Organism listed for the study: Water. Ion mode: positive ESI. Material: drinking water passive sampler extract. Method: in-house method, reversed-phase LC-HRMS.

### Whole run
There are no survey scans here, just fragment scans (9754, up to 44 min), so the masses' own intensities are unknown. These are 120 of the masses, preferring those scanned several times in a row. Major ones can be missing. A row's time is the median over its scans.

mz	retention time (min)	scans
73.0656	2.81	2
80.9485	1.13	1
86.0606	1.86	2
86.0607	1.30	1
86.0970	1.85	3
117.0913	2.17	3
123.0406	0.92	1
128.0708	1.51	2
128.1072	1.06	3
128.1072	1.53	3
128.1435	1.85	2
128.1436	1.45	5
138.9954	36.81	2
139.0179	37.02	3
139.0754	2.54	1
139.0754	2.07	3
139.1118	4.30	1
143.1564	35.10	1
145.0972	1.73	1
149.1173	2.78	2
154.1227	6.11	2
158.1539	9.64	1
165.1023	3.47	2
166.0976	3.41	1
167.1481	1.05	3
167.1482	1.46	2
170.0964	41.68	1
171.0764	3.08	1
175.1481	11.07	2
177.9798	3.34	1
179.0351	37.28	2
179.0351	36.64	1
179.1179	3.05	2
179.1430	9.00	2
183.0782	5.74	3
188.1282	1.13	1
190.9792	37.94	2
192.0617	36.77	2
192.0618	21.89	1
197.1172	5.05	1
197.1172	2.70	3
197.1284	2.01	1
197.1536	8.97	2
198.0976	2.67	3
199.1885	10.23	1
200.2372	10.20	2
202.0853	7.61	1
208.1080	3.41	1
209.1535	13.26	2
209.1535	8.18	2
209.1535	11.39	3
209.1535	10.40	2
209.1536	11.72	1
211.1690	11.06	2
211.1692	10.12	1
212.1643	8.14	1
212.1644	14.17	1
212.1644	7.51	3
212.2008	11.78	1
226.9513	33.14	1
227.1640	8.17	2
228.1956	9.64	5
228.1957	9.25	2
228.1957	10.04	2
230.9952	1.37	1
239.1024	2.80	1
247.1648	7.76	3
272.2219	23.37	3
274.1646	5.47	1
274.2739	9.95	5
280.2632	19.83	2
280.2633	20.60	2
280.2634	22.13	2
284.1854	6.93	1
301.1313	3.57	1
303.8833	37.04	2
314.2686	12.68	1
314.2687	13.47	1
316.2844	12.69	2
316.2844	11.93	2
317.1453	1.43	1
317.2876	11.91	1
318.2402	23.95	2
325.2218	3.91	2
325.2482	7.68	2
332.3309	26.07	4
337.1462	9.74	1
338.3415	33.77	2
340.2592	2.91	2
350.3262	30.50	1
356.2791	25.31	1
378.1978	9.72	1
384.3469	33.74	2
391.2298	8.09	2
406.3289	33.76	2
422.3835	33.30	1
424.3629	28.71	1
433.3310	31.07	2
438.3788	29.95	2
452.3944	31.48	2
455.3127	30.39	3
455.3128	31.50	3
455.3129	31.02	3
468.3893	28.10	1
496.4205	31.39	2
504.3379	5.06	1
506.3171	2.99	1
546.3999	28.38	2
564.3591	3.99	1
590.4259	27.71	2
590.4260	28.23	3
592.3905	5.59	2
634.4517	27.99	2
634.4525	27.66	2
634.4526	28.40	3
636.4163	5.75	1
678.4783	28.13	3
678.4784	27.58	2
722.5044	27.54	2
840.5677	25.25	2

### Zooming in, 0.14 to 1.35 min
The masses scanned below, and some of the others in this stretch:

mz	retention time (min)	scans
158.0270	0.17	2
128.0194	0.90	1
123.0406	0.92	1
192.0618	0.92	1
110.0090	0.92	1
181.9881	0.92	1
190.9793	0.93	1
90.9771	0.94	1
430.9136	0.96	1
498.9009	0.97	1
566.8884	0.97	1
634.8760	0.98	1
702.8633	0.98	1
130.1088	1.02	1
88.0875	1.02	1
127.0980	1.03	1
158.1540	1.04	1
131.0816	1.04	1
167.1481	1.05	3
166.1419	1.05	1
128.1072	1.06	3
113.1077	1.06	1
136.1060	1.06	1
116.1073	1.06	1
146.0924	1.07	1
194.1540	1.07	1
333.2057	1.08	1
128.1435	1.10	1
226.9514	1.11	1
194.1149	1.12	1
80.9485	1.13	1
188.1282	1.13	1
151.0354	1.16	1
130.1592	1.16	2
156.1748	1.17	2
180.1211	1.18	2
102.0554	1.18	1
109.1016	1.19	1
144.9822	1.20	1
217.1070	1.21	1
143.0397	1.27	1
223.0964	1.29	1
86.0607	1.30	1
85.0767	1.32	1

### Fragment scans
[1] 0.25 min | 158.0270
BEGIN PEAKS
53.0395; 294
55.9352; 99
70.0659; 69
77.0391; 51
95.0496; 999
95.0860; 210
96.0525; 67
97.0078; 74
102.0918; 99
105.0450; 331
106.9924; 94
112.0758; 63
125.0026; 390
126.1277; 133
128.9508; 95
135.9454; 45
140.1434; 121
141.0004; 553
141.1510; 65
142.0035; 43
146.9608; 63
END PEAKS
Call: Ion formula C6H8NO2S+; adduct and structure open. Estimated probability 1.00.
Assigned peaks:
53.0395 C4H5+
70.0659 C4H8N+ (loss of C2O2S)
77.0391 C6H5+ (loss of H3NO2S)
95.0496 C6H7O+ (loss of HNOS)
141.0004 C6H5O2S+ (loss of NH3)

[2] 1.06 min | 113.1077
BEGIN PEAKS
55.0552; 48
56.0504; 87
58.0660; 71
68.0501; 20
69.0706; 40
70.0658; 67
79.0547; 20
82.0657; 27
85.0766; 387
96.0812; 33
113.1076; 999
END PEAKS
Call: Ion C6H13N2+, likely [M+H]+ of C6H12N2; structure open. Estimated probability 0.87.
Assigned peaks:
55.0552 C4H7+ (loss of C2H6N2)
56.0504 C3H6N+ (loss of C3H7N)
58.0660 C3H8N+ (loss of C3H5N)
68.0501 C4H6N+ (loss of C2H7N)
69.0706 C5H9+ (loss of CH4N2)
70.0658 C4H8N+ (loss of C2H5N)
82.0657 C5H8N+ (loss of CH5N)
85.0766 C4H9N2+ (loss of C2H4)
96.0812 C6H10N+ (loss of NH3)
113.1076 C6H13N2+ precursor

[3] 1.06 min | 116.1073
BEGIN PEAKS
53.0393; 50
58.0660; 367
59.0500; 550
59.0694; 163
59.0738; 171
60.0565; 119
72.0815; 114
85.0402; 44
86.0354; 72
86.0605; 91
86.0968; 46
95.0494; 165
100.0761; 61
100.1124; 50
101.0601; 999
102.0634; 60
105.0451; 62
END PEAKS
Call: Tentative composition C6H14NO+. Possibly formed in the source. Some main peaks are unassigned, so the spectrum may be mixed.

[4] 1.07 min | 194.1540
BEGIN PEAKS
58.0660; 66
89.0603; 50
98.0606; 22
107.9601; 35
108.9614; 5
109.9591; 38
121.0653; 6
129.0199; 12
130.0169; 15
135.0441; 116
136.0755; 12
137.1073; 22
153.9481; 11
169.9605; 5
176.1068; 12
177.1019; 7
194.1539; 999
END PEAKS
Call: Tentative composition C12H20NO+. The call may need more than this one scan.

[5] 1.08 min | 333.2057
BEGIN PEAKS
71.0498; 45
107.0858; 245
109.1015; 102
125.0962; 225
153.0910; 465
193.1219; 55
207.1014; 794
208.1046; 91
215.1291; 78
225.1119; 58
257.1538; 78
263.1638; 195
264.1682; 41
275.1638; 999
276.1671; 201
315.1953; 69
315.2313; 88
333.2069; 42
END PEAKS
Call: [M+H]+ of C20H28O4; a weak lead is Cannabichromanon, CCCCCc1cc(O)c2c(c1)OC(C)(C)C(CCC(C)=O)C2=O or something close to it. Estimated probability 0.52.
Assigned peaks:
71.0498 C4H7O+
107.0858 C8H11+
109.1015 C8H13+
125.0962 C8H13O+
153.0910 C9H13O2+
193.1219 C12H17O2+
207.1014 C12H15O3+
225.1119 C12H17O4+
257.1538 C17H21O2+ (loss of C3H8O2)
263.1638 C16H23O3+ (loss of C4H6O)
275.1638 C17H23O3+ (loss of C3H6O)
315.1953 C20H27O3+ (loss of H2O)
333.2069 C20H29O4+ precursor
Structure candidates for C20H28O4 [M+H]+, most likely first:
Cannabichromanon, CCCCCc1cc(O)c2c(c1)OC(C)(C)C(CCC(C)=O)C2=O 0.47
not listed 0.53

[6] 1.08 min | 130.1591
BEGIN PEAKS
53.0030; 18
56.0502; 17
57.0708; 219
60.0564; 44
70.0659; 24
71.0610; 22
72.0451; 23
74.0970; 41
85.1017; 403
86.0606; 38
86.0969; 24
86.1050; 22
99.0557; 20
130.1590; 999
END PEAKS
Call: Tentative composition C8H20N+. A better scan would help confirm this. Estimated probability 0.85.
Assigned peaks:
57.0708 C4H9+ (loss of C4H11N)
74.0970 C4H12N+ (loss of C4H8)
85.1017 C6H13+ (loss of C2H7N)
86.0969 C5H12N+ (loss of C3H8)
130.1590 C8H20N+ precursor

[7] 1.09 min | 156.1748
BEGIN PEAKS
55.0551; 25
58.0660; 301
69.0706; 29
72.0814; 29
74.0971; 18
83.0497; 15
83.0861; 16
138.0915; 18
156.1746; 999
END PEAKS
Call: Ion formula C10H22N+; adduct and structure open. A better scan would help confirm this. Estimated probability 0.97.
Assigned peaks:
55.0551 C4H7+
58.0660 C3H8N+ (loss of C7H14)
69.0706 C5H9+ (loss of C5H13N)
72.0814 C4H10N+ (loss of C6H12)
74.0971 C4H12N+ (loss of C6H10)
83.0861 C6H11+ (loss of C4H11N)
156.1746 C10H22N+ precursor

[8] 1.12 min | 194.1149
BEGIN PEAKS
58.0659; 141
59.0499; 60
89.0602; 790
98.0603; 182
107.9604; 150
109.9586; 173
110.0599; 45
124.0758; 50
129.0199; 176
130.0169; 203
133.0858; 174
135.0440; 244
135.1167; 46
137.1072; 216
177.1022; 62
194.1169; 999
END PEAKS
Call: Ion formula C9H17NNaO2+; adduct and structure open. Another ion of the same compound would help confirm this. Estimated probability 0.98.
Assigned peaks:
58.0659 C3H8N+
59.0499 C3H7O+
98.0603 C5H8NO+ (loss of C4H9NaO)
110.0599 C6H8NO+
124.0758 C7H10NO+
194.1169 C9H17NNaO2+ precursor

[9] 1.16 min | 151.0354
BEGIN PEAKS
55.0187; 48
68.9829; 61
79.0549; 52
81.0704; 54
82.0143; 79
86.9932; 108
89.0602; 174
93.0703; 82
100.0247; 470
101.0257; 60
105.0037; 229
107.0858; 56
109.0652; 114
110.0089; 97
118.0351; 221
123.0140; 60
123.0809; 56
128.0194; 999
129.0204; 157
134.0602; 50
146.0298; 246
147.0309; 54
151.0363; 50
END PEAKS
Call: Probably not a sample metabolite as such: magnesium adduct ion, MgC5H7N2O2+. Estimated probability 0.79.

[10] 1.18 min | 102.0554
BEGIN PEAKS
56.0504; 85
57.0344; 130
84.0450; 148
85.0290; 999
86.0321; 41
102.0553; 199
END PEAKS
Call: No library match. No confident formula. Mass differences fit NH3 to 85.0290, H2O to 84.0450, CH3NO to 57.0344.

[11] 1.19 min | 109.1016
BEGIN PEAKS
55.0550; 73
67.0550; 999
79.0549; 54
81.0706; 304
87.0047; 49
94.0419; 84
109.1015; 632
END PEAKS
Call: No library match. No confident formula. Mass differences fit C2H4 to 81.0706, C3H6 to 67.0550.

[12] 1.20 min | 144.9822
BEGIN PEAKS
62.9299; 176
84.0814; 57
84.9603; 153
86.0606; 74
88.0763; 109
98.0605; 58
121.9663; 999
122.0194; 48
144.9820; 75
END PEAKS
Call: Probably not a sample metabolite as such: iron adduct ion, FeC3H7NO2+. Estimated probability 0.97.

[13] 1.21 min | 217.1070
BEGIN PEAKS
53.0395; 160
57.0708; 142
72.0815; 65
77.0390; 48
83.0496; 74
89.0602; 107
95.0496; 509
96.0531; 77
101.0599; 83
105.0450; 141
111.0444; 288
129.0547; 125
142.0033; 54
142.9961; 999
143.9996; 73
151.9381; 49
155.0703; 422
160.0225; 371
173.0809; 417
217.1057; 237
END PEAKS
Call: Tentative composition C10H17O5+. Estimated probability 0.52.
Assigned peaks:
53.0395 C4H5+
57.0708 C4H9+
77.0390 C6H5+
83.0496 C5H7O+
89.0602 C4H9O2+
95.0496 C6H7O+
101.0599 C5H9O2+
111.0444 C6H7O2+
129.0547 C6H9O3+ (loss of C4H8O2)
155.0703 C8H11O3+ (loss of C2H6O2)
173.0809 C8H13O4+ (loss of C2H4O)
217.1057 C10H17O5+ precursor

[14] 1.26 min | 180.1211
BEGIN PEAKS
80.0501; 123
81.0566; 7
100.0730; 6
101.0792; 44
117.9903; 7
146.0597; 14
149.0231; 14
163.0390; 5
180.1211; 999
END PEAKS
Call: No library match. No confident formula.

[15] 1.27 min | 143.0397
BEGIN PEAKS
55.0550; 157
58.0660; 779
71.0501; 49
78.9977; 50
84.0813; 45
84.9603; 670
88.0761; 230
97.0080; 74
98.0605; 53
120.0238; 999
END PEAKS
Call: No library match. No confident formula. Low-mass fragments fit 98.0605 C5H8NO+.

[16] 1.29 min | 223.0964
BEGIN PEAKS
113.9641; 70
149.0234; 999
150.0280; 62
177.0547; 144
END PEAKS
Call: C12H14O4, seen as [M+H]+; assigned to Diethyl phthalate, CCOC(=O)c1ccccc1C(=O)OCC. Estimated probability 0.91.
Assigned peaks:
149.0234 C8H5O3+ (loss of C4H10O)
177.0547 C10H9O3+ (loss of C2H6O)
Structure candidates for C12H14O4 [M+H]+, most likely first:
Diethyl phthalate, CCOC(=O)c1ccccc1C(=O)OCC 0.91
not listed 0.09

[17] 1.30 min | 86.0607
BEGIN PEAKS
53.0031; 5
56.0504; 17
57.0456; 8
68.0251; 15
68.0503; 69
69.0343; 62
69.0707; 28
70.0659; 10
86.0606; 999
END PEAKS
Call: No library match. No confident formula. Mass differences fit NH3 to 69.0343, H2O to 68.0503, CH2O to 56.0504.

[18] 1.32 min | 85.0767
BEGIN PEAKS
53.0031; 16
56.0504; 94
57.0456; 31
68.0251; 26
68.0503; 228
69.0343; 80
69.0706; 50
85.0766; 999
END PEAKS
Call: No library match. No confident formula. Mass differences fit NH3 to 68.0503, C2H4 to 57.0456.

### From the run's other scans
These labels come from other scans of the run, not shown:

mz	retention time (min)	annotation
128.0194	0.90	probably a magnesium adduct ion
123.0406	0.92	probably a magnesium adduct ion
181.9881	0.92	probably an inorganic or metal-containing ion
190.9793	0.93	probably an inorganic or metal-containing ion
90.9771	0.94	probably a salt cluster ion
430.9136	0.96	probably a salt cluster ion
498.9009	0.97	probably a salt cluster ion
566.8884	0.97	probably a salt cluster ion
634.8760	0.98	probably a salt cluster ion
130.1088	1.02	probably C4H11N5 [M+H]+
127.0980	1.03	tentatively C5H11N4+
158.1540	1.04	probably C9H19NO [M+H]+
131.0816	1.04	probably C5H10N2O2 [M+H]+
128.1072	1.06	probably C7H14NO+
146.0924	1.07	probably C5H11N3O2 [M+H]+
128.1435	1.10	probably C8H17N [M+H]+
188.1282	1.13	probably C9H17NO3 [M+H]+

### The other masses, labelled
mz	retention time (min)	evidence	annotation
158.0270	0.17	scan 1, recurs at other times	C6H8NO2S+ (perhaps background, or a peak's tail)
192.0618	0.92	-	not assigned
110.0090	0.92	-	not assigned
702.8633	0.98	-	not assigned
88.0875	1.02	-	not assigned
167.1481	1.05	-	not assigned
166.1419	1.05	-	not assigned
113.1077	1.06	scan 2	probably C6H12N2 [M+H]+
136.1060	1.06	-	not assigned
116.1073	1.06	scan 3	tentatively C6H14NO+ (the spectrum may be mixed)
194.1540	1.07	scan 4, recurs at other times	tentatively C12H20NO+ (perhaps background, or a peak's tail)
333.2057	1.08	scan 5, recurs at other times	tentatively Cannabichromanon or an isomer, C20H28O4 [M+H]+ (perhaps background, or a peak's tail)
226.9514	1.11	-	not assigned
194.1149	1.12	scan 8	probably C9H17NNaO2+
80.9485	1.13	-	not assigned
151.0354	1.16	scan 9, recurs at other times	probably a magnesium adduct ion (perhaps background, or a peak's tail)
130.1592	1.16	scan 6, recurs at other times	tentatively C8H20N+ (perhaps background, or a peak's tail)
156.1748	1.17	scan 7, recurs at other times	probably C10H22N+ (perhaps background, or a peak's tail)
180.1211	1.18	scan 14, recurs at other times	not assigned (perhaps background, or a peak's tail)
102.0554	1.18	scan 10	not assigned
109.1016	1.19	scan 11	not assigned
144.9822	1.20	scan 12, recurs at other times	probably an iron adduct ion (perhaps background, or a peak's tail)
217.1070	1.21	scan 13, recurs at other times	tentatively C10H17O5+ (perhaps background, or a peak's tail)
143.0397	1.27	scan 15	not assigned
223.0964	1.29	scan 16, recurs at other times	Diethyl phthalate, C12H14O4 [M+H]+, usually a lab contaminant (perhaps background, or a peak's tail)
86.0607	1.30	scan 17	not assigned
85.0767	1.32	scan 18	not assigned